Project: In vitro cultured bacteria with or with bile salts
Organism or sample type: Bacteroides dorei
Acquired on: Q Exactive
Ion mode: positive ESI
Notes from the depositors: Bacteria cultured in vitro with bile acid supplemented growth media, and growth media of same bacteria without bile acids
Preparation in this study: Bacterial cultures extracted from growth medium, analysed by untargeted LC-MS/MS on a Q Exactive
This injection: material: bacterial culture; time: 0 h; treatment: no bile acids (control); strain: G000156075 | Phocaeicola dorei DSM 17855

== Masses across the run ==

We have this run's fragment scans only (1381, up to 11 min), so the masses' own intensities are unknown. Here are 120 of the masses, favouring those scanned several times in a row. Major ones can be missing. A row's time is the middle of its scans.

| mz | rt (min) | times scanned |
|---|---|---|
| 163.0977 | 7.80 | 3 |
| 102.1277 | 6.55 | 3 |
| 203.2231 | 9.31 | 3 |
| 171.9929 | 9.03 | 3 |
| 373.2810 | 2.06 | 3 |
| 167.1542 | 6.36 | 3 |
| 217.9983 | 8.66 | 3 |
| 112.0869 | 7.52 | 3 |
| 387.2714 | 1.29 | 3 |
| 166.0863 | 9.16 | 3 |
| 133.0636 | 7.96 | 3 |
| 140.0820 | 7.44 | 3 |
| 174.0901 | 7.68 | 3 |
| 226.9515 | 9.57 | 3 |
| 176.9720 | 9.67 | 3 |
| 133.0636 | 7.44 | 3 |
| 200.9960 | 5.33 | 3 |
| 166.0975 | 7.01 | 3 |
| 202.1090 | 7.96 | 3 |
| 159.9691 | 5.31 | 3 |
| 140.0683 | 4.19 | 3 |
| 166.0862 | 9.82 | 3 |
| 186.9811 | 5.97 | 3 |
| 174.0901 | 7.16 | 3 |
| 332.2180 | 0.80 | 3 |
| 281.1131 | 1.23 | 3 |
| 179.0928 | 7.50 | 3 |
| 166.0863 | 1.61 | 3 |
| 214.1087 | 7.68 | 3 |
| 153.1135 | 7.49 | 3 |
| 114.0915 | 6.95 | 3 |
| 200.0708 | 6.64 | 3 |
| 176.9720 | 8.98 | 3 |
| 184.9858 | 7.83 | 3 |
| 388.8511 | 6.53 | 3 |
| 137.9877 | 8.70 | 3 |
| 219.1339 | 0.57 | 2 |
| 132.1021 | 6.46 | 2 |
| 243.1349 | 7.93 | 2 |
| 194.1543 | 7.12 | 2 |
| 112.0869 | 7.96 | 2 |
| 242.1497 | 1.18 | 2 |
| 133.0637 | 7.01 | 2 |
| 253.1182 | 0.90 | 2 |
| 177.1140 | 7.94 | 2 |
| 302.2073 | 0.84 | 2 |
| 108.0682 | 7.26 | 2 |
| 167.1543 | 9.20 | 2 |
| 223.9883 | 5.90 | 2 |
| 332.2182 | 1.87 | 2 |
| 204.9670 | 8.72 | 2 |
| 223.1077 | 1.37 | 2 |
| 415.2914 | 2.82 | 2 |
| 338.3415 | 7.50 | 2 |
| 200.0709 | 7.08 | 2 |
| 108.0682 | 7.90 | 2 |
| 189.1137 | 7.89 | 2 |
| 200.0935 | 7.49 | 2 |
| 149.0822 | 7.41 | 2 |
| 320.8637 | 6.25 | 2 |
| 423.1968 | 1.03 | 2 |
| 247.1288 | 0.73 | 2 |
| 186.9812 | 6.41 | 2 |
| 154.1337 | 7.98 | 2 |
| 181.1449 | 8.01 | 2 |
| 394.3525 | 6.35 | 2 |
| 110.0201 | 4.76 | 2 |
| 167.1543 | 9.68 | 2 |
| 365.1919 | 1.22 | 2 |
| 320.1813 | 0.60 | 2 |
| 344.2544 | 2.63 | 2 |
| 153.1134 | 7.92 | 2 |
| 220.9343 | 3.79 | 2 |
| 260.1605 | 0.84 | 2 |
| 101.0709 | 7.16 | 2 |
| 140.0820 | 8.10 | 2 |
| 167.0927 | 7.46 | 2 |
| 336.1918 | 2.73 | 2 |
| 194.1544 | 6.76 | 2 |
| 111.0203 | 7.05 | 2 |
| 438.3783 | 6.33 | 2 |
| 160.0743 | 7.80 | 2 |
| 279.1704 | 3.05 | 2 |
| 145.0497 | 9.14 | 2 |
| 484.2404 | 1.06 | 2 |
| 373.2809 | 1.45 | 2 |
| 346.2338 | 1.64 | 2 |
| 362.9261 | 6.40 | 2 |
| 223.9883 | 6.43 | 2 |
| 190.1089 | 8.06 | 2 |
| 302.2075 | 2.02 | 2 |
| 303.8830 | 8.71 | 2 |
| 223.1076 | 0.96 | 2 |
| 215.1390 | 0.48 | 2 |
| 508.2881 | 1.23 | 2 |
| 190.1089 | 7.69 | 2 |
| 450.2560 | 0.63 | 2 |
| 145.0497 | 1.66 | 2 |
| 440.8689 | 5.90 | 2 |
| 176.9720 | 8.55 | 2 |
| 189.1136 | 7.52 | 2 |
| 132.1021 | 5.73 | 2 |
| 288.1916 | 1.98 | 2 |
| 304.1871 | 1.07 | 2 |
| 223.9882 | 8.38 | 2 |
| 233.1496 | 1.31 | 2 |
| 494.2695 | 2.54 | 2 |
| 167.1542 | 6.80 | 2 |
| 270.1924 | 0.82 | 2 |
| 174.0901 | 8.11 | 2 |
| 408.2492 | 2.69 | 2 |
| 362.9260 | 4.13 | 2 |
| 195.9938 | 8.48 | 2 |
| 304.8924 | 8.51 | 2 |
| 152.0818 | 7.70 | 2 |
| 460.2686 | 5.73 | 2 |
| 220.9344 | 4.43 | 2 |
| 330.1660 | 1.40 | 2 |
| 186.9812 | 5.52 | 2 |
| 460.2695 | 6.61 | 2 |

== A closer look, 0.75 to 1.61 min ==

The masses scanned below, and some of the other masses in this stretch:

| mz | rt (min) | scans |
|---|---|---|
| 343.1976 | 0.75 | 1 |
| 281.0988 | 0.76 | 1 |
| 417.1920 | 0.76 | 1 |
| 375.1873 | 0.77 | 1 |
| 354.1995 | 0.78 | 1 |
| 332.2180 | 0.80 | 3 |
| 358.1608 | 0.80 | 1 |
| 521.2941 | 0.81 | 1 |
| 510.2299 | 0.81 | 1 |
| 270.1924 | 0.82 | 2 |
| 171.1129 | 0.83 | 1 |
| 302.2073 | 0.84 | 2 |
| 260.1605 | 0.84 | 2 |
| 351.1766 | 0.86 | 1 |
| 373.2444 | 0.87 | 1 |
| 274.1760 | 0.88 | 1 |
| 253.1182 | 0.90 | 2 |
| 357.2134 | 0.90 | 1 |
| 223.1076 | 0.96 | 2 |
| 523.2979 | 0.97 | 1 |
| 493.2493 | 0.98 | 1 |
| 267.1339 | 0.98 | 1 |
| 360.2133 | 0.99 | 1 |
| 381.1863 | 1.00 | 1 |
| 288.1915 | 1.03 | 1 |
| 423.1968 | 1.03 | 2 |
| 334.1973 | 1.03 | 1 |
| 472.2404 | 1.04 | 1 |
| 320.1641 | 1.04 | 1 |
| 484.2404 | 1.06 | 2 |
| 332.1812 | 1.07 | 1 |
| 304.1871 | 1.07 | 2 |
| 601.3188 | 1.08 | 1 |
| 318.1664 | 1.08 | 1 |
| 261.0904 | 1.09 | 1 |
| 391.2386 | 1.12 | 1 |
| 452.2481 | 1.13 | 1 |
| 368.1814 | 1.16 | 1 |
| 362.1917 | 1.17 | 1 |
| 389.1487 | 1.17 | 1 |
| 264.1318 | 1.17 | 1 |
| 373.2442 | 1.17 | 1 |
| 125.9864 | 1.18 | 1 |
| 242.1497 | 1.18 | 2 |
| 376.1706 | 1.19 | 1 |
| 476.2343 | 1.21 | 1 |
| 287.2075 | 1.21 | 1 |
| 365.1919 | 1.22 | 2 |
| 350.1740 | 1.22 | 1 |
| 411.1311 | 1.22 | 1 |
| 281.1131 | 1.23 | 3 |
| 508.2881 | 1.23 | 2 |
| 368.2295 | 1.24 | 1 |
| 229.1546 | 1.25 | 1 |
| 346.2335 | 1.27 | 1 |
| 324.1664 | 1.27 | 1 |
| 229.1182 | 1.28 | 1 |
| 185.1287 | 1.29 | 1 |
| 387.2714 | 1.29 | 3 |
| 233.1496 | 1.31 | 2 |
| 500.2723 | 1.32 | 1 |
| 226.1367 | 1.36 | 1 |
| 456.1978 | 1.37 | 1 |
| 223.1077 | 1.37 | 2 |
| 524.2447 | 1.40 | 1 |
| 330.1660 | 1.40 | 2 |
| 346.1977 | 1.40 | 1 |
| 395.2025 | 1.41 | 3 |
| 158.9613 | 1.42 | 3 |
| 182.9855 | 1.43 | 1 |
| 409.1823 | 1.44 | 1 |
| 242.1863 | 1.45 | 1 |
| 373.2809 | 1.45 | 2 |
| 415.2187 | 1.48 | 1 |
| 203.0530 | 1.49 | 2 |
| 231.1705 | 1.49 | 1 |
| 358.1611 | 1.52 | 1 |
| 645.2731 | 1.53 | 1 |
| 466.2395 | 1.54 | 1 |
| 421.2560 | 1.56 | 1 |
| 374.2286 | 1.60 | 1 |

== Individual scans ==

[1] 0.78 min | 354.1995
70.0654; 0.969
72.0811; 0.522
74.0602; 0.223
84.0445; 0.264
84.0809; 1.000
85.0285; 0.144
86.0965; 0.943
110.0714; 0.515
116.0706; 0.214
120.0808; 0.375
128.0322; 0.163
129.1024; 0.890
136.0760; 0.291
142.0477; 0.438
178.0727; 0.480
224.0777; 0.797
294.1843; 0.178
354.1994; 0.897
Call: Ion C15H29N3NaO5+, likely [M+Na]+ of C15H29N3O5; structure open. Another ion of the same compound would help confirm this. (p = 0.87).
Peak formulas, by exact mass:
70.0654: C4H8N+
72.0811: C4H10N+
74.0602: C3H8NO+
84.0445: C4H6NO+
84.0809: C5H10N+
85.0285: C4H5O2+
86.0965: C5H12N+
110.0714: C5H8N3+
116.0706: C5H10NO2+
120.0808: C8H10N+
128.0322: C3H7NNaO3+
136.0760: C8H10NO+
142.0477: C4H9NNaO3+
354.1994: C15H29N3NaO5+ (precursor)

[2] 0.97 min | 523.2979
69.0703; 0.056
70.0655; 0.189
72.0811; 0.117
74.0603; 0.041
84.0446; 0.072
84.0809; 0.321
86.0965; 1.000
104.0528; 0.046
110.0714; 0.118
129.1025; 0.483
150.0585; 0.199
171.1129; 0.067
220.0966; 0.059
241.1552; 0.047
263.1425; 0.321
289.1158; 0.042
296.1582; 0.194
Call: By mass alone: 171.1129 C8H15N2O2+, 110.0714 C5H8N3+, 86.0965 C5H12N+, 84.0809 C5H10N+, 84.0446 C4H6NO+, 72.0811 C4H10N+, 70.0655 C4H8N+, 69.0703 C5H9+. No formula scored well. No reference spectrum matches.

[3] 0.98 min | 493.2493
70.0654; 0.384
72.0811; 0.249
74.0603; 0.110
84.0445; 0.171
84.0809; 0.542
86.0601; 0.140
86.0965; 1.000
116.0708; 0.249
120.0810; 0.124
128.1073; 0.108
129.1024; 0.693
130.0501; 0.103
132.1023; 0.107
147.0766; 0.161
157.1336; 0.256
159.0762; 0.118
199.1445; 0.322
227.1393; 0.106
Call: By mass alone: 159.0762 C6H11N2O3+, 157.1336 C8H17N2O+, 147.0766 C5H11N2O3+, 132.1023 C6H14NO2+, 130.0501 C5H8NO3+, 128.1073 C7H14NO+, 120.0810 C8H10N+, 116.0708 C5H10NO2+, 86.0965 C5H12N+, 86.0601 C4H8NO+, 84.0809 C5H10N+, 84.0445 C4H6NO+, 74.0603 C3H8NO+, 72.0811 C4H10N+, 70.0654 C4H8N+. Formula candidates: C32H33N2O3+ 0.12. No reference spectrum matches.

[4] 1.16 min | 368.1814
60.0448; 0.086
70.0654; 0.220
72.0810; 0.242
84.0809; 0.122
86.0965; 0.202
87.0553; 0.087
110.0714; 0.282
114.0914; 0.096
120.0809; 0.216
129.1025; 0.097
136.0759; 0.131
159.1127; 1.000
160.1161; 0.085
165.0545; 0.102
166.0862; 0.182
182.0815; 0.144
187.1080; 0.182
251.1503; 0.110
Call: Tentatively Ser-Val-Tyr, CC(C)C(NC(=O)C(N)CO)C(=O)NC(Cc1ccc(O)cc1)C(=O)O or a related isomer (C17H25N3O6, [M+H]+). (p = 0.52).
Possible structures for C17H25N3O6 [M+H]+ (probability):
Ser-Val-Tyr, CC(C)C(NC(=O)C(N)CO)C(=O)NC(Cc1ccc(O)cc1)C(=O)O (0.28)
Val-Ser-Tyr, CC(C)C(N)C(=O)NC(CO)C(=O)NC(Cc1ccc(O)cc1)C(=O)O (0.05)
other (0.67)
Peak formulas, by exact mass:
60.0448: C2H6NO+
70.0654: C4H8N+
72.0810: C4H10N+
84.0809: C5H10N+
86.0965: C5H12N+
87.0553: C3H7N2O+
110.0714: C5H8N3+
114.0914: C6H12NO+
120.0809: C8H10N+
136.0759: C8H10NO+
159.1127: C7H15N2O2+
165.0545: C9H9O3+
166.0862: C9H12NO2+
182.0815: C9H12NO3+
187.1080: C8H15N2O3+

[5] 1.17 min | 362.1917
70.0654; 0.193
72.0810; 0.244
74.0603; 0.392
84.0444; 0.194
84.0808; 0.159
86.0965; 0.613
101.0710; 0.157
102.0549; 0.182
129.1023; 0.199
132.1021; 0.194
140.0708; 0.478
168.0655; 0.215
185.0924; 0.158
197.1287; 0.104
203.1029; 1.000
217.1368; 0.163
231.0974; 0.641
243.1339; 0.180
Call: Ion C15H28N3O7+, likely [M+H]+ of C15H27N3O7; structure open. (p = 0.98). Class: Polypeptides.
Possible structures for C15H27N3O7 [M+H]+ (probability):
Thr-Glu-Leu, CC(C)CC(NC(=O)C(CCC(=O)O)NC(=O)C(N)C(C)O)C(=O)O (0.25)
Thr-Glu-Ile, CCC(C)C(NC(=O)C(CCC(=O)O)NC(=O)C(N)C(C)O)C(=O)O (0.09)
other (0.66)
Peak formulas, by exact mass:
70.0654: C4H8N+
72.0810: C4H10N+
74.0603: C3H8NO+
84.0444: C4H6NO+
84.0808: C5H10N+
86.0965: C5H12N+
101.0710: C4H9N2O+
102.0549: C4H8NO2+
132.1021: C6H14NO2+
140.0708: C7H10NO2+
168.0655: C8H10NO3+
185.0924: C8H13N2O3+
197.1287: C10H17N2O2+
203.1029: C8H15N2O4+
231.0974: C9H15N2O5+
243.1339: C11H19N2O4+

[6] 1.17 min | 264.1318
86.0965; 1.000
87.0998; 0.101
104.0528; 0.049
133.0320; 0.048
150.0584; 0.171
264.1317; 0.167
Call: Ion C11H19N3NaO3+, likely [M+Na]+ of C11H19N3O3; structure open. (p = 0.90). Class: Carboxylic acids and derivatives. Another ion of the same compound would help confirm this.
Peak formulas, by exact mass:
86.0965: C5H12N+
264.1317: C11H19N3NaO3+ (precursor)

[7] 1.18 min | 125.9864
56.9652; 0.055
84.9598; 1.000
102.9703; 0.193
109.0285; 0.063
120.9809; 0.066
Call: Probably not a sample metabolite as such: calcium adduct ion, CaC3H4NO2+. (p = 0.65)

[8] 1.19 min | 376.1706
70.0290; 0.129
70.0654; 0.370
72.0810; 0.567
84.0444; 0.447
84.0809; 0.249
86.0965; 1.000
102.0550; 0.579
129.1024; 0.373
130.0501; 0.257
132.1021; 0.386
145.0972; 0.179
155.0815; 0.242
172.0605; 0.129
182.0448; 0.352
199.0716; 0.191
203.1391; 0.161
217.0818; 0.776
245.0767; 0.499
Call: Best ion formula, uncertain: C15H26N3O8+. (p = 0.54).
Peak formulas, by exact mass:
70.0290: C3H4NO+
70.0654: C4H8N+
72.0810: C4H10N+
84.0444: C4H6NO+
84.0809: C5H10N+
86.0965: C5H12N+
102.0550: C4H8NO2+
130.0501: C5H8NO3+
132.1021: C6H14NO2+
145.0972: C6H13N2O2+
155.0815: C7H11N2O2+
172.0605: C7H10NO4+
182.0448: C8H8NO4+
199.0716: C8H11N2O4+
203.1391: C9H19N2O3+
217.0818: C8H13N2O5+
245.0767: C9H13N2O6+

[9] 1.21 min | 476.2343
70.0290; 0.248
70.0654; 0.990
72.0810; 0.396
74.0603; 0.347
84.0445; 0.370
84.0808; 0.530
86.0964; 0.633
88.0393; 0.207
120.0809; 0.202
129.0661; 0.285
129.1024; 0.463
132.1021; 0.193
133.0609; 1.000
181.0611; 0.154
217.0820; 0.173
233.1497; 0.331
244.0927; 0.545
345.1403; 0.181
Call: Ion C19H34N5O9+, likely [M+H]+ of C19H33N5O9; structure open. (p = 0.87).
Peak formulas, by exact mass:
70.0290: C3H4NO+
70.0654: C4H8N+
72.0810: C4H10N+
74.0603: C3H8NO+
84.0445: C4H6NO+
84.0808: C5H10N+
86.0964: C5H12N+
88.0393: C3H6NO2+
120.0809: C8H10N+
129.0661: C5H9N2O2+
132.1021: C6H14NO2+
133.0609: C4H9N2O3+
181.0611: C8H9N2O3+
217.0820: C8H13N2O5+
233.1497: C10H21N2O4+
244.0927: C9H14N3O5+
345.1403: C13H21N4O7+

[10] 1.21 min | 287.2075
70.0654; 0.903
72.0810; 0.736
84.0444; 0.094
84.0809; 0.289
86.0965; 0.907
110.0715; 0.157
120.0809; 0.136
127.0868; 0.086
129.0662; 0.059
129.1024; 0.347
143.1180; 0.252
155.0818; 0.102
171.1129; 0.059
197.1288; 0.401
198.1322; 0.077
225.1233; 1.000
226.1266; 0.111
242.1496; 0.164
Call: Losses from the precursor: C2H7N to 242.1496. By mass alone: 171.1129 C8H15N2O2+, 155.0818 C7H11N2O2+, 143.1180 C7H15N2O+, 129.0662 C5H9N2O2+, 127.0868 C6H11N2O+, 110.0715 C5H8N3+, 86.0965 C5H12N+, 84.0809 C5H10N+, 84.0444 C4H6NO+, 72.0810 C4H10N+, 70.0654 C4H8N+. Formula candidates: C13H27N4O3+ 0.41. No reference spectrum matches.

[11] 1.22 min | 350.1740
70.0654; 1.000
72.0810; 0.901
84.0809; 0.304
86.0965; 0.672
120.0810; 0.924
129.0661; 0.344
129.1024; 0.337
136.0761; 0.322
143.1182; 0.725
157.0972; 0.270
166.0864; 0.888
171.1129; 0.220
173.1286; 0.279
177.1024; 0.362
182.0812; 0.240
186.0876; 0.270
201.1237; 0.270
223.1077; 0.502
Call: Ion C14H28N3O5S+, likely [M+H]+ of C14H27N3O5S; structure open. (p = 0.77).
Possible structures for C14H27N3O5S [M+H]+ (probability):
Val-Thr-Met, CSCCC(NC(=O)C(NC(=O)C(N)C(C)C)C(C)O)C(=O)O (0.17)
other (0.83)
Peak formulas, by exact mass:
70.0654: C4H8N+
72.0810: C4H10N+
84.0809: C5H10N+
86.0965: C5H12N+
120.0810: C8H10N+
129.0661: C5H9N2O2+
136.0761: C8H10NO+
143.1182: C7H15N2O+
157.0972: C7H13N2O2+
166.0864: C9H12NO2+
171.1129: C8H15N2O2+
173.1286: C8H17N2O2+
177.1024: C10H13N2O+
182.0812: C9H12NO3+
186.0876: C7H12N3O3+
201.1237: C9H17N2O3+
223.1077: C11H15N2O3+

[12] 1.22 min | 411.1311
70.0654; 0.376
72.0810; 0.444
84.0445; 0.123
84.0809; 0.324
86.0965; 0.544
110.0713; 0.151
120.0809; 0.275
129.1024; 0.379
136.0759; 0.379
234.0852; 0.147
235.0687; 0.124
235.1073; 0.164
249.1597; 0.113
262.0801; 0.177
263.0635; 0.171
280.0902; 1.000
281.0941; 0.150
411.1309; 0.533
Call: Best ion formula, uncertain: C15H24N4NaO6S+. (p = 0.64).
Possible structures for C15H24N4O6S [M+Na]+ (probability):
CSCCC(NC(=O)C(CCC(N)=O)NC(=O)C1CCC(=O)N1)C(=O)O (in silico) (0.16)
other (0.84)
Peak formulas, by exact mass:
70.0654: C4H8N+
72.0810: C4H10N+
84.0445: C4H6NO+
84.0809: C5H10N+
86.0965: C5H12N+
110.0713: C5H8N3+
120.0809: C8H10N+
136.0759: C8H10NO+
234.0852: C9H13N3NaO3+
235.0687: C9H12N2NaO4+
235.1073: C12H15N2O3+
249.1597: C14H21N2O2+
262.0801: C10H13N3NaO4+
263.0635: C10H12N2NaO5+
280.0902: C10H15N3NaO5+
411.1309: C15H24N4NaO6S+ (precursor)

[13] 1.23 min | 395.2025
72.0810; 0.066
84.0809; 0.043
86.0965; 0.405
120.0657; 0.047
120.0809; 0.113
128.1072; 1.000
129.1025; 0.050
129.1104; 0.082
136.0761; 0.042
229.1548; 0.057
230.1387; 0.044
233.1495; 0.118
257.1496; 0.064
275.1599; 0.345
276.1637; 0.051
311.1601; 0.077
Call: Best ion formula, uncertain: C16H31N2O9+. (p = 0.64).
Peak formulas, by exact mass:
72.0810: C4H10N+
84.0809: C5H10N+
86.0965: C5H12N+
120.0657: C4H10NO3+
120.0809: C8H10N+
128.1072: C7H14NO+
136.0761: C8H10NO+
229.1548: C11H21N2O3+
230.1387: C11H20NO4+
233.1495: C10H21N2O4+
257.1496: C12H21N2O4+
275.1599: C12H23N2O5+
311.1601: C15H23N2O5+

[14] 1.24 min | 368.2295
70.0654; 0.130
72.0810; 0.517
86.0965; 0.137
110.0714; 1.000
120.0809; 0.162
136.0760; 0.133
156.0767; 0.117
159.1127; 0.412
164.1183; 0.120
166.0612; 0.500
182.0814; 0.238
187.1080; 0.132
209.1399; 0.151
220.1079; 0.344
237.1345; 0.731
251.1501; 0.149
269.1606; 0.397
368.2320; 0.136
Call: Ion C17H30N5O4+, likely [M+H]+ of C17H29N5O4; structure open. (p = 0.97). Class: Polypeptides.
Possible structures for C17H29N5O4 [M+H]+ (probability):
CCC(C)C(NC(=O)C(Cc1cnc[nH]1)NC(=O)C(N)C(C)C)C(=O)O (0.14)
CC(C)CC(NC(=O)C(Cc1cnc[nH]1)NC(=O)C(N)C(C)C)C(=O)O (0.07)
other (0.79)
Peak formulas, by exact mass:
70.0654: C4H8N+
72.0810: C4H10N+
86.0965: C5H12N+
110.0714: C5H8N3+
120.0809: C8H10N+
136.0760: C8H10NO+
156.0767: C6H10N3O2+
159.1127: C7H15N2O2+
164.1183: C9H14N3+
166.0612: C7H8N3O2+
182.0814: C9H12NO3+
187.1080: C8H15N2O3+
209.1399: C10H17N4O+
220.1079: C11H14N3O2+
237.1345: C11H17N4O2+
251.1501: C12H19N4O2+
269.1606: C12H21N4O3+ loss of C5H9NO
368.2320: C17H30N5O4+ (precursor)

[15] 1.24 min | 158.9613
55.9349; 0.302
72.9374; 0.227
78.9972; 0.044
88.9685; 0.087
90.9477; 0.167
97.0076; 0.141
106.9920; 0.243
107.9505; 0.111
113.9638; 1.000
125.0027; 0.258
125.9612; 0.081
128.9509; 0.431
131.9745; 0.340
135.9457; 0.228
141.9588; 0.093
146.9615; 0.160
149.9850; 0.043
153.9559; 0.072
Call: Likely salt cluster ion. (p = 0.80)

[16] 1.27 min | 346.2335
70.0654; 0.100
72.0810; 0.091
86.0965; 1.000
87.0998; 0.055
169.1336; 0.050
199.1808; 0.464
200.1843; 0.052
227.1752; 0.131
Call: Tentatively Leu-Leu-Thr, CC(C)CC(N)C(=O)NC(CC(C)C)C(=O)NC(C(=O)O)C(C)O or a related isomer (C16H31N3O5, [M+H]+). (p = 0.51). Class: Polypeptides.
Peak formulas, by exact mass:
70.0654: C4H8N+
72.0810: C4H10N+
86.0965: C5H12N+
169.1336: C9H17N2O+
199.1808: C11H23N2O+
227.1752: C12H23N2O2+

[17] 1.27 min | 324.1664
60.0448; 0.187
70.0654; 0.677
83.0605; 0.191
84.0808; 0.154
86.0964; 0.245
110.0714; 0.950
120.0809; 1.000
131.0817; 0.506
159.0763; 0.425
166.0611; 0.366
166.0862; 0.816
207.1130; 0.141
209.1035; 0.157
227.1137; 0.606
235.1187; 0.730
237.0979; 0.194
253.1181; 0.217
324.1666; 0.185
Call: [M+H]+ of C14H21N5O4; probably CC(NC(=O)C(Cc1cnc[nH]1)NC(=O)C1CCCN1)C(=O)O or a near isomer. This scan alone may not settle the call. (p = 0.71).
Peak formulas, by exact mass:
60.0448: C2H6NO+
70.0654: C4H8N+
83.0605: C4H7N2+
84.0808: C5H10N+
86.0964: C5H12N+
110.0714: C5H8N3+
120.0809: C8H10N+
131.0817: C5H11N2O2+
159.0763: C6H11N2O3+
166.0611: C7H8N3O2+
166.0862: C9H12NO2+
207.1130: C11H15N2O2+
209.1035: C9H13N4O2+
227.1137: C9H15N4O3+ loss of C5H7NO
235.1187: C11H15N4O2+ loss of C3H7NO2
237.0979: C10H13N4O3+ loss of C4H9NO
253.1181: C12H17N2O4+ loss of C2H5N3
324.1666: C14H22N5O4+ (precursor)

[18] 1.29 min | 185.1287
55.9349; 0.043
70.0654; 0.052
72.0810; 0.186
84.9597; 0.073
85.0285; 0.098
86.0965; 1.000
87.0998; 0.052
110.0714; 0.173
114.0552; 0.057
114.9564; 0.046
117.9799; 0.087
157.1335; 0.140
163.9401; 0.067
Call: Ion C9H17N2O2+, likely [M+H]+ of C9H16N2O2; structure open. (p = 0.82). Class: Carboxylic acids and derivatives.
Peak formulas, by exact mass:
70.0654: C4H8N+
72.0810: C4H10N+
85.0285: C4H5O2+
86.0965: C5H12N+ loss of C4H5NO2
114.0552: C5H8NO2+ loss of C4H9N
157.1335: C8H17N2O+ loss of CO

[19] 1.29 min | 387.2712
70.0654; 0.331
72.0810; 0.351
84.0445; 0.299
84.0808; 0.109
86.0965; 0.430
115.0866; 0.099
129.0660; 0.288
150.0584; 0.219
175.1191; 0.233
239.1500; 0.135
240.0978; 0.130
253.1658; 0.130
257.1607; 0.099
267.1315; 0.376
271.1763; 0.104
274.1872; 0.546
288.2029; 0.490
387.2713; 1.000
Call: Tentatively Ile-Arg-Val, CCC(C)C(N)C(=O)NC(CCCN=C(N)N)C(=O)NC(C(=O)O)C(C)C or a related isomer (C17H34N6O4, [M+H]+). (p = 0.50). Class: Polypeptides.
Peak formulas, by exact mass:
70.0654: C4H8N+
72.0810: C4H10N+
84.0445: C4H6NO+
84.0808: C5H10N+
86.0965: C5H12N+
115.0866: C5H11N2O+
129.0660: C5H9N2O2+
175.1191: C6H15N4O2+
239.1500: C11H19N4O2+
253.1658: C12H21N4O2+
257.1607: C11H21N4O3+
271.1763: C12H23N4O3+
274.1872: C11H24N5O3+
288.2029: C12H26N5O3+ loss of C5H9NO
387.2713: C17H35N6O4+ (precursor)

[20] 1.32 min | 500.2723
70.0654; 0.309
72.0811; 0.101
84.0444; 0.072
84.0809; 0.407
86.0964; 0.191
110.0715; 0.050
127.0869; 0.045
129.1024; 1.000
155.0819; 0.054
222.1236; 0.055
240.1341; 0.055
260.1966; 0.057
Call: Best ion formula, uncertain: C22H38N5O8+. (p = 0.79).
Peak formulas, by exact mass:
70.0654: C4H8N+
72.0811: C4H10N+
84.0444: C4H6NO+
84.0809: C5H10N+
86.0964: C5H12N+
110.0715: C5H8N3+
127.0869: C6H11N2O+
155.0819: C7H11N2O2+
222.1236: C11H16N3O2+
240.1341: C11H18N3O3+
260.1966: C12H26N3O3+

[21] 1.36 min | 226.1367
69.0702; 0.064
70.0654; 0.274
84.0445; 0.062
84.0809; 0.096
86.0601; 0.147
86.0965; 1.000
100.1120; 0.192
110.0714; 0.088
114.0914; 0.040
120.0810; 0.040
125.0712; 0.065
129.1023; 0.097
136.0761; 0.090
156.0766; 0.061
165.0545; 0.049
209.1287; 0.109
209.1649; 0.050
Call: By mass alone: 110.0714 C5H8N3+, 100.1120 C6H14N+, 86.0965 C5H12N+, 84.0809 C5H10N+, 70.0654 C4H8N+, 69.0702 C5H9+. No formula scored well. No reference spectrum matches.

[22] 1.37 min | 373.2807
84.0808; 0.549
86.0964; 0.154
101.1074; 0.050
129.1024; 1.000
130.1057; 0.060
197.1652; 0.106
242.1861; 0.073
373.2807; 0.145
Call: Tentatively Leu-Lys-Leu, CC(C)CC(N)C(=O)NC(CCCCN)C(=O)NC(CC(C)C)C(=O)O or a related isomer (C18H36N4O4, [M+H]+). (p = 0.52). Class: Polypeptides.
Peak formulas, by exact mass:
84.0808: C5H10N+
86.0964: C5H12N+
101.1074: C5H13N2+
197.1652: C11H21N2O+
242.1861: C12H24N3O2+
373.2807: C18H37N4O4+ (precursor)

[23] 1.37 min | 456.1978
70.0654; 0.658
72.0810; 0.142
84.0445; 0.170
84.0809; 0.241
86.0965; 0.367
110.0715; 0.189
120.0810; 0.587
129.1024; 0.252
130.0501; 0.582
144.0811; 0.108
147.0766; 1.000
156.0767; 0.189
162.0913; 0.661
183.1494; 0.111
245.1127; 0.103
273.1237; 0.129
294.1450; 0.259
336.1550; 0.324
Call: Ion C20H30N3O9+, likely [M+H]+ of C20H29N3O9; structure open. (p = 0.90). Class: Carboxylic acids and derivatives.
Possible structures for C20H29N3O9 [M+H]+ (probability):
NC(=O)CCC(NC(=O)C(Cc1ccccc1)NC1OC(CO)C(O)C(O)C1O)C(=O)O (in silico) (0.15)
other (0.85)
Peak formulas, by exact mass:
70.0654: C4H8N+
72.0810: C4H10N+
84.0445: C4H6NO+
84.0809: C5H10N+
86.0965: C5H12N+
110.0715: C5H8N3+
120.0810: C8H10N+
130.0501: C5H8NO3+
144.0811: C10H10N+
147.0766: C5H11N2O3+
156.0767: C6H10N3O2+
162.0913: C10H12NO+
183.1494: C10H19N2O+
245.1127: C10H17N2O5+
273.1237: C15H17N2O3+
294.1450: C14H20N3O4+
336.1550: C16H22N3O5+

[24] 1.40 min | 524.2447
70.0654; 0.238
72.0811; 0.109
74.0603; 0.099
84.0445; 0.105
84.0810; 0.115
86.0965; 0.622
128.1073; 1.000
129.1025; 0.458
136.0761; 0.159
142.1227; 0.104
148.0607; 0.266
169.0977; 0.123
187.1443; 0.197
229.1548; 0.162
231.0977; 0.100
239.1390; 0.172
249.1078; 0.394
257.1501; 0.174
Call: By mass alone: 169.0977 C8H13N2O2+, 148.0607 C5H10NO4+, 142.1227 C8H16NO+, 136.0761 C8H10NO+, 128.1073 C7H14NO+, 86.0965 C5H12N+, 84.0810 C5H10N+, 84.0445 C4H6NO+, 74.0603 C3H8NO+, 72.0811 C4H10N+, 70.0654 C4H8N+. Formula candidates: C21H38N3O12+ 0.27. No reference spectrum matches.

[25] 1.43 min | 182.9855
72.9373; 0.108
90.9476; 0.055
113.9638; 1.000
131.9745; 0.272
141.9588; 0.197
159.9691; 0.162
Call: Likely inorganic or metal-containing ion. (p = 0.80)

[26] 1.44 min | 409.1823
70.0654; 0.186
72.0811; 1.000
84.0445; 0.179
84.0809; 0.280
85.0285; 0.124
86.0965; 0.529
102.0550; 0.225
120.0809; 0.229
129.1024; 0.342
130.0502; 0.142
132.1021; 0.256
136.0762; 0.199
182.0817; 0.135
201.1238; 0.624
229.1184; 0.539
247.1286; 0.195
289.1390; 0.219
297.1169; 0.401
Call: Losses from the precursor: C6H10O5 to 247.1286, C6H12O6 to 229.1184. By mass alone: 136.0762 C8H10NO+, 132.1021 C6H14NO2+, 130.0502 C5H8NO3+, 120.0809 C8H10N+, 102.0550 C4H8NO2+, 86.0965 C5H12N+, 85.0285 C4H5O2+, 84.0809 C5H10N+, 84.0445 C4H6NO+, 72.0811 C4H10N+, 70.0654 C4H8N+. Formula candidates: C16H29N2O10+ 0.28. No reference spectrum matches.

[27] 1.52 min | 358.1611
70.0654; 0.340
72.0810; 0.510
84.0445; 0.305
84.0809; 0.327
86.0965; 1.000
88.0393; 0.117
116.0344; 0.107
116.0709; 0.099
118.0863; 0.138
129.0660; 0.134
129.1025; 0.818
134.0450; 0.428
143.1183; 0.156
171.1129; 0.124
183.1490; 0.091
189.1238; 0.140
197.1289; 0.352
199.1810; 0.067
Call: Ion C15H24N3O7+, likely [M+H]+ of C15H23N3O7; structure open. (p = 0.80).
Peak formulas, by exact mass:
70.0654: C4H8N+
72.0810: C4H10N+
84.0445: C4H6NO+
84.0809: C5H10N+
86.0965: C5H12N+
88.0393: C3H6NO2+
116.0344: C4H6NO3+
116.0709: C5H10NO2+
118.0863: C5H12NO2+
129.0660: C5H9N2O2+
134.0450: C4H8NO4+
143.1183: C7H15N2O+
171.1129: C8H15N2O2+
183.1490: C10H19N2O+
189.1238: C8H17N2O3+
197.1289: C10H17N2O2+

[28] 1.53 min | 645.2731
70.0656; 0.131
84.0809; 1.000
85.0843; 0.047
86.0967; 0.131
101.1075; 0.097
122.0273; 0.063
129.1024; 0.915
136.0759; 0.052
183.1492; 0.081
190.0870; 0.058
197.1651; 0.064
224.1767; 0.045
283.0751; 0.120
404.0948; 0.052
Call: Best ion formula, uncertain: C27H45N6O8S2+. (p = 0.62).
Possible structures for C27H44N6O8S2 [M+H]+ (probability):
CCC(C)C(NC(=O)C(N)CCCCN)C(=O)NC(Cc1ccc(O)cc1)C(=O)NC(CSSCC(N)C(=O)O)C(=O)O (in silico) (0.07)
CC(C)CC(NC(=O)C(N)CCCCN)C(=O)NC(Cc1ccc(O)cc1)C(=O)NC(CSSCC(N)C(=O)O)C(=O)O (in silico) (0.04)
other (0.89)
Peak formulas, by exact mass:
70.0656: C4H8N+
84.0809: C5H10N+
86.0967: C5H12N+
101.1075: C5H13N2+
122.0273: C3H8NO2S+
136.0759: C8H10NO+
183.1492: C10H19N2O+
190.0870: C11H12NO2+
197.1651: C11H21N2O+
224.1767: C12H22N3O+
404.0948: C15H22N3O6S2+

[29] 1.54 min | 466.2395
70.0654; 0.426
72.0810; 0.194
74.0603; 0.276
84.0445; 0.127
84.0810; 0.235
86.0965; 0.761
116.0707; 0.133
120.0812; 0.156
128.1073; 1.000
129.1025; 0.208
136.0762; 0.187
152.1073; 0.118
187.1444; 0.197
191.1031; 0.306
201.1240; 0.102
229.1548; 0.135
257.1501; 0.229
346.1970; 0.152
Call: By mass alone: 152.1073 C9H14NO+, 136.0762 C8H10NO+, 128.1073 C7H14NO+, 120.0812 C8H10N+, 116.0707 C5H10NO2+, 86.0965 C5H12N+, 84.0810 C5H10N+, 84.0445 C4H6NO+, 74.0603 C3H8NO+, 72.0810 C4H10N+, 70.0654 C4H8N+. Formula candidates: C19H36N3O10+ 0.18. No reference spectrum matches.

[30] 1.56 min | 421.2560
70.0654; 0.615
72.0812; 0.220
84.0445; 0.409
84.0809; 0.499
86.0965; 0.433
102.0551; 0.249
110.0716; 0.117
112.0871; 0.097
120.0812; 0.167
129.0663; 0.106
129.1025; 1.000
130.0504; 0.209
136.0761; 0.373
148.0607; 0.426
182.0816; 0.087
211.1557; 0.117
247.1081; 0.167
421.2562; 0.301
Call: Tentatively Arg-Val-Phe, CC(C)C(NC(=O)C(N)CCCN=C(N)N)C(=O)NC(Cc1ccccc1)C(=O)O or a related isomer (C20H32N6O4, [M+H]+). This scan alone may not settle the call. (p = 0.51).
Possible structures for C20H32N6O4 [M+H]+ (probability):
Arg-Val-Phe, CC(C)C(NC(=O)C(N)CCCN=C(N)N)C(=O)NC(Cc1ccccc1)C(=O)O (0.30)
other (0.70)
Peak formulas, by exact mass:
70.0654: C4H8N+
72.0812: C4H10N+
84.0445: C4H6NO+
84.0809: C5H10N+
86.0965: C5H12N+
102.0551: C4H8NO2+
110.0716: C5H8N3+
112.0871: C5H10N3+
120.0812: C8H10N+
129.0663: C5H9N2O2+
130.0504: C5H8NO3+
136.0761: C8H10NO+
148.0607: C5H10NO4+
182.0816: C9H12NO3+
211.1557: C10H19N4O+
247.1081: C13H15N2O3+
421.2562: C20H33N6O4+ (precursor)

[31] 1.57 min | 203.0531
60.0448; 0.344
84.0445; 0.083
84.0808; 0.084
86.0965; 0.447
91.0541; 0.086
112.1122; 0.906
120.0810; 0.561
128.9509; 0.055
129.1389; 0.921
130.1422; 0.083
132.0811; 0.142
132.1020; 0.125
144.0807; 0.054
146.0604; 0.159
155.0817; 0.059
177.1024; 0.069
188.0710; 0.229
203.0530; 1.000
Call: By mass alone: 91.0541 C7H7+, 84.0445 C4H6NO+, 60.0448 C2H6NO+. No formula scored well. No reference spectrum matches.

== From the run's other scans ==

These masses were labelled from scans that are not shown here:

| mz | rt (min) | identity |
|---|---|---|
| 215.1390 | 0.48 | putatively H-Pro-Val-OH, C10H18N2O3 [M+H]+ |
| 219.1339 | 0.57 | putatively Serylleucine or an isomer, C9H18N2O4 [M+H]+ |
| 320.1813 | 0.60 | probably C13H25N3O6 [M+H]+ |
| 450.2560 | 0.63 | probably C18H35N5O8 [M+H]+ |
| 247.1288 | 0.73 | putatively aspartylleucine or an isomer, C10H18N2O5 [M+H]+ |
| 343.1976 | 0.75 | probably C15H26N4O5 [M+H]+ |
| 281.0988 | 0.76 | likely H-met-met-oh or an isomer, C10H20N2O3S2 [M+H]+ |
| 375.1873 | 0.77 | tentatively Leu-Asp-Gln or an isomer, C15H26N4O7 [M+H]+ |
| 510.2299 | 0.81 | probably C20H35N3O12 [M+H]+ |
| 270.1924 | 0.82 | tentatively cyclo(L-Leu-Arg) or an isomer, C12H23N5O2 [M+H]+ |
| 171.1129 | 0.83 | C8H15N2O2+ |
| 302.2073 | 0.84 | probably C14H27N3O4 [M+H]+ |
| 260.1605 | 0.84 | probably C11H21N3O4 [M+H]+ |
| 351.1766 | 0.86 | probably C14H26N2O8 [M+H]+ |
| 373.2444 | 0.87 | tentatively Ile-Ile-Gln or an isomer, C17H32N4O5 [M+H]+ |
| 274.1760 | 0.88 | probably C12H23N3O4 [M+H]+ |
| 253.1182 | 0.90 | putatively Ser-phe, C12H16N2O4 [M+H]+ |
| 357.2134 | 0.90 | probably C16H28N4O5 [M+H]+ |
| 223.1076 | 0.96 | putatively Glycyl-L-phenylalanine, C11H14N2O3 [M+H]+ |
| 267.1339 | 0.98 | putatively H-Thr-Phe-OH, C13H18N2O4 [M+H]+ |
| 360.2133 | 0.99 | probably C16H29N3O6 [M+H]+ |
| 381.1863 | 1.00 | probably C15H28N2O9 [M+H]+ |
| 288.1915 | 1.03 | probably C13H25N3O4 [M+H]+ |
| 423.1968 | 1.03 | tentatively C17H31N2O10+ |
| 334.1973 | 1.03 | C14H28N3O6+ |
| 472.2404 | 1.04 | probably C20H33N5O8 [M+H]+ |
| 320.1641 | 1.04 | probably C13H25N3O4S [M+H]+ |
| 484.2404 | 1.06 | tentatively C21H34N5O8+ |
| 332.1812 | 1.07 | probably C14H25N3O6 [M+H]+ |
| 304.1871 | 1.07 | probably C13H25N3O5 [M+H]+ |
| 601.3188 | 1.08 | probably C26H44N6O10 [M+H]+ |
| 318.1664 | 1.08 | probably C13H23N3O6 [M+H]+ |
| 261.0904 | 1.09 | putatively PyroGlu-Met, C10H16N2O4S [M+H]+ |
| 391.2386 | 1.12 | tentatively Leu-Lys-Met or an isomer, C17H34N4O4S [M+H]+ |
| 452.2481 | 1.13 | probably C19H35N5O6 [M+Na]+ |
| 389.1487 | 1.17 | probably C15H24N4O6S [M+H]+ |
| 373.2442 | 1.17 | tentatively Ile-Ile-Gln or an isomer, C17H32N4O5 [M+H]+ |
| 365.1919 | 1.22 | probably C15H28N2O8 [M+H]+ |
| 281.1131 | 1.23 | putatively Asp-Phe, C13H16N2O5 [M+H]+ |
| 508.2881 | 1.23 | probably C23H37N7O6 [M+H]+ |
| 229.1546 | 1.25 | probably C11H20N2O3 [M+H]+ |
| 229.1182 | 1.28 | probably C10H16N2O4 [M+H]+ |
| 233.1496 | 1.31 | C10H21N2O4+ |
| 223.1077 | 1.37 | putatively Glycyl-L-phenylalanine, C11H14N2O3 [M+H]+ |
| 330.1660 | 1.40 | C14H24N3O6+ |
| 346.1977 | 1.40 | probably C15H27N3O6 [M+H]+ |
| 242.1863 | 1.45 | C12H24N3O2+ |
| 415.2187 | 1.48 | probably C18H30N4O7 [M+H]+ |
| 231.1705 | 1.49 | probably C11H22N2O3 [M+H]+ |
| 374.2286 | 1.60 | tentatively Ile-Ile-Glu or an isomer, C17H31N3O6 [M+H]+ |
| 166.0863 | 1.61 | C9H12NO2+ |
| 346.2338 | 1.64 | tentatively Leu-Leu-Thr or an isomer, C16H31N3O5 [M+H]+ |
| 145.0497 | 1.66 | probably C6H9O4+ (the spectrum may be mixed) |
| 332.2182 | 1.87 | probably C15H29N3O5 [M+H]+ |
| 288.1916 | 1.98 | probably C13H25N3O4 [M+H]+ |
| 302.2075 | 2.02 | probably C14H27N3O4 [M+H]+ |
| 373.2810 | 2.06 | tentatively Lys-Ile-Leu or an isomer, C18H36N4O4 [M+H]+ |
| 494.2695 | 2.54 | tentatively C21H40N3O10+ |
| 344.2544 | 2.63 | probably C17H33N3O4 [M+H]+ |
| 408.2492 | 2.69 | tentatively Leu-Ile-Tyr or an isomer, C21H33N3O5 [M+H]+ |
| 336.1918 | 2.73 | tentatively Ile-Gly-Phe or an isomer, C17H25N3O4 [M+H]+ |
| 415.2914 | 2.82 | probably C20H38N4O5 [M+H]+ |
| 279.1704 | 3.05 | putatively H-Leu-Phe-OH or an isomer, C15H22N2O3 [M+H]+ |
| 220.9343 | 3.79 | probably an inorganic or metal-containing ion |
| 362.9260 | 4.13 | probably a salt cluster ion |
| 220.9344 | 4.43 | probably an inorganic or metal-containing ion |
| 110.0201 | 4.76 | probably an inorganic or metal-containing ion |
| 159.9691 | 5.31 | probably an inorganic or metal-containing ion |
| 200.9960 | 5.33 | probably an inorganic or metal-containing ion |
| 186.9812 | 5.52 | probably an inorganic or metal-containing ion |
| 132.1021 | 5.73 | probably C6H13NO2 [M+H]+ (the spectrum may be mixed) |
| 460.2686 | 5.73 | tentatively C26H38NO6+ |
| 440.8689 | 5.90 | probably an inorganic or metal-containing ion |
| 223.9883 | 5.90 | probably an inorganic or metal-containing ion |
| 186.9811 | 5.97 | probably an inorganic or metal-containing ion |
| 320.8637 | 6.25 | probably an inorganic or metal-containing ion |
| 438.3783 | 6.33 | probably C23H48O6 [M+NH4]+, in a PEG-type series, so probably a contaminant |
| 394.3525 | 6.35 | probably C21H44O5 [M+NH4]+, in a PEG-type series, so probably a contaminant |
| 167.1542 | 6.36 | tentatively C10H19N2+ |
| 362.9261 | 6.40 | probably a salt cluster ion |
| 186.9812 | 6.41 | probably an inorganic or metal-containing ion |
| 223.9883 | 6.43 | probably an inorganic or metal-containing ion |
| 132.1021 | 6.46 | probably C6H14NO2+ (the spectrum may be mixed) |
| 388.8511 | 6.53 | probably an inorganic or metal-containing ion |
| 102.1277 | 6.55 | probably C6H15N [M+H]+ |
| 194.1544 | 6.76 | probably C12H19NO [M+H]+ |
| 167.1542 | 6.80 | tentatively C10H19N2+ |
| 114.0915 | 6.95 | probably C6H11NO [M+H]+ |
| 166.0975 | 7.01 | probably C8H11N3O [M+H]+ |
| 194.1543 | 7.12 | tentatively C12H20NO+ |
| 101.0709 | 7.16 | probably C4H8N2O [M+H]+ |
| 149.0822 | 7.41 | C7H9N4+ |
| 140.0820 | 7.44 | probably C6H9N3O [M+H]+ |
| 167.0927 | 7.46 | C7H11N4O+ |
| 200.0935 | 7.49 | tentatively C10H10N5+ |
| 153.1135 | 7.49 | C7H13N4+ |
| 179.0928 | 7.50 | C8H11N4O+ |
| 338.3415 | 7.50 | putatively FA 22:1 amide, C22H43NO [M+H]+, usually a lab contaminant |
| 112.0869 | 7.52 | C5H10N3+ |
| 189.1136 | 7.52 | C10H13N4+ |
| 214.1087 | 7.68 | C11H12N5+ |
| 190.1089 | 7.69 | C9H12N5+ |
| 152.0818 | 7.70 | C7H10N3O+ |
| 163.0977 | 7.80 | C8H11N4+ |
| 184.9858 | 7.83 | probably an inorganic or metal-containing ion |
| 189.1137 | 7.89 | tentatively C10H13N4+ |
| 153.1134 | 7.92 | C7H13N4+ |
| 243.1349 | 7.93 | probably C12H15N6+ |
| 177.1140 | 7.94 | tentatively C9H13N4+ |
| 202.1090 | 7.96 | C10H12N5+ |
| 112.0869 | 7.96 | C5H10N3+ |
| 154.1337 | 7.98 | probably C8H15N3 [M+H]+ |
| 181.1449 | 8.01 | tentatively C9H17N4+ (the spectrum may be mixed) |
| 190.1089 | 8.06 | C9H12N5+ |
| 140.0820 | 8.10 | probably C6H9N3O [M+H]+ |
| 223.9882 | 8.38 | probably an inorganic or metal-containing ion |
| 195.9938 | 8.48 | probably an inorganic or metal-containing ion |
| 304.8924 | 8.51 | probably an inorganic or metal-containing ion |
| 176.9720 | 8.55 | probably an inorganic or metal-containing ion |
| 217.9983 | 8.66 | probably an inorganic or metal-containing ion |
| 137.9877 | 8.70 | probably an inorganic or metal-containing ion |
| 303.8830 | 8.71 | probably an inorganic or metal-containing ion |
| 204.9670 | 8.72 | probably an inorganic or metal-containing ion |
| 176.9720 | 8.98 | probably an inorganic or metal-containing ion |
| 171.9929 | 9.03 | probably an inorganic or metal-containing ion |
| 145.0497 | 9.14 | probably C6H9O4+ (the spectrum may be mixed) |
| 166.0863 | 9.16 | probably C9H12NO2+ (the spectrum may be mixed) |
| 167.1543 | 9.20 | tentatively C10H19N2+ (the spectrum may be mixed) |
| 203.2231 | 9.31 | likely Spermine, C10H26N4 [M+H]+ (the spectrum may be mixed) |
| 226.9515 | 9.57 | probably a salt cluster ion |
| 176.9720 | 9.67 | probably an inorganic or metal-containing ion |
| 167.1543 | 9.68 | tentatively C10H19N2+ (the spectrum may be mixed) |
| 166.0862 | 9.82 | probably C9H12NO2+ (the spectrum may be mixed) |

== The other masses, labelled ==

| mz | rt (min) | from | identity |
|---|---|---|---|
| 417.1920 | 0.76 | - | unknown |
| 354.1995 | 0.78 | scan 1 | probably C15H29N3O5 [M+Na]+ |
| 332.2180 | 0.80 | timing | probably [M+H]+ of the molecule that gives 354.1995 (C15H29N3O5) |
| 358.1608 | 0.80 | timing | probably [M+H-NH3]+ of the molecule that gives 375.1873 (tentatively Leu-Asp-Gln or an isomer) |
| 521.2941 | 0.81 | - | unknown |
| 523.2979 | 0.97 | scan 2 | unknown |
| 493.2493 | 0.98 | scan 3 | unknown |
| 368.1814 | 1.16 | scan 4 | tentatively Ser-Val-Tyr or an isomer, C17H25N3O6 [M+H]+ |
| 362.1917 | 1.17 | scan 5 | probably C15H27N3O7 [M+H]+ |
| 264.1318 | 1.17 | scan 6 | probably C11H19N3O3 [M+Na]+ |
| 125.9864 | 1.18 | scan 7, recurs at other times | probably a calcium adduct ion (perhaps background, or a peak's tail) |
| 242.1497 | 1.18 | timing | probably [M+H]+ of the molecule that gives 264.1318 (C11H19N3O3) |
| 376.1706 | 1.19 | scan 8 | tentatively C15H26N3O8+ |
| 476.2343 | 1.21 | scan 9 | probably C19H33N5O9 [M+H]+ |
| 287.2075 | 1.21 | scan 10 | unknown |
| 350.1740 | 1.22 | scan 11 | probably C14H27N3O5S [M+H]+ |
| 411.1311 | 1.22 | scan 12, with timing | probably [M+Na]+ of the molecule that gives 389.1487 (C15H24N4O6S) |
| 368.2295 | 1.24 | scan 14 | probably C17H29N5O4 [M+H]+ |
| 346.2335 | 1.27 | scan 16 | tentatively Leu-Leu-Thr or an isomer, C16H31N3O5 [M+H]+ |
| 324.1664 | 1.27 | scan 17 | likely CC(NC(=O)C(Cc1cnc[nH]1)NC(=O)C1CCCN1)C(=O)O or an isomer, C14H21N5O4 [M+H]+ |
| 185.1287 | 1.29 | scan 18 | probably C9H16N2O2 [M+H]+ |
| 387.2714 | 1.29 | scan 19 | tentatively Ile-Arg-Val or an isomer, C17H34N6O4 [M+H]+ |
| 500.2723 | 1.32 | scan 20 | tentatively C22H38N5O8+ |
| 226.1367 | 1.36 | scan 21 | unknown |
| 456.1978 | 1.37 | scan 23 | probably C20H29N3O9 [M+H]+ |
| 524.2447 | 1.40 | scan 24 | unknown |
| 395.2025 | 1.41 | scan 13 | tentatively C16H31N2O9+ |
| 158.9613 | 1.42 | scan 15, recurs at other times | probably a salt cluster ion (perhaps background, or a peak's tail) |
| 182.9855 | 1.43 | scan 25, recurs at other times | probably an inorganic or metal-containing ion (perhaps background, or a peak's tail) |
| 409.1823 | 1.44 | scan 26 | unknown |
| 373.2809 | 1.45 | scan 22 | tentatively Leu-Lys-Leu or an isomer, C18H36N4O4 [M+H]+ |
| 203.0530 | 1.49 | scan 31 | unknown |
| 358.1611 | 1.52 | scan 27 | probably C15H23N3O7 [M+H]+ |
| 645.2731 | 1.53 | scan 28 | tentatively C27H45N6O8S2+ |
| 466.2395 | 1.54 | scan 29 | unknown |
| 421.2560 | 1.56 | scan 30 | tentatively Arg-Val-Phe or an isomer, C20H32N6O4 [M+H]+ |
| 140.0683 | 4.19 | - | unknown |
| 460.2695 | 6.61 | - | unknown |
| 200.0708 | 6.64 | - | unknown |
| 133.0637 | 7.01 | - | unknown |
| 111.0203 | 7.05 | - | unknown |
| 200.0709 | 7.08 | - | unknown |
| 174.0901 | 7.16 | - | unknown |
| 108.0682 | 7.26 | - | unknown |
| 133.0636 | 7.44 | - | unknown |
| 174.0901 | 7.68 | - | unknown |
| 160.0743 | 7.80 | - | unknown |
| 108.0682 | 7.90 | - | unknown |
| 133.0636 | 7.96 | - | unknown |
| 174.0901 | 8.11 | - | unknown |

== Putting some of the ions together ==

- At 0.77 min, 2 masses probably come from one molecule, tentatively Leu-Asp-Gln or an isomer (C15H26N4O7): 375.1873 [M+H]+ and 358.1608 [M+H-NH3]+.
- At 0.78 min, 2 masses probably come from one molecule, C15H29N3O5: 354.1995 [M+Na]+ and 332.2180 [M+H]+.
- At 1.17 min, 2 masses probably come from one molecule, C15H24N4O6S: 389.1487 [M+H]+ and 411.1311 [M+Na]+.
- At 1.17 min, 2 masses probably come from one molecule, C11H19N3O3: 264.1318 [M+Na]+ and 242.1497 [M+H]+.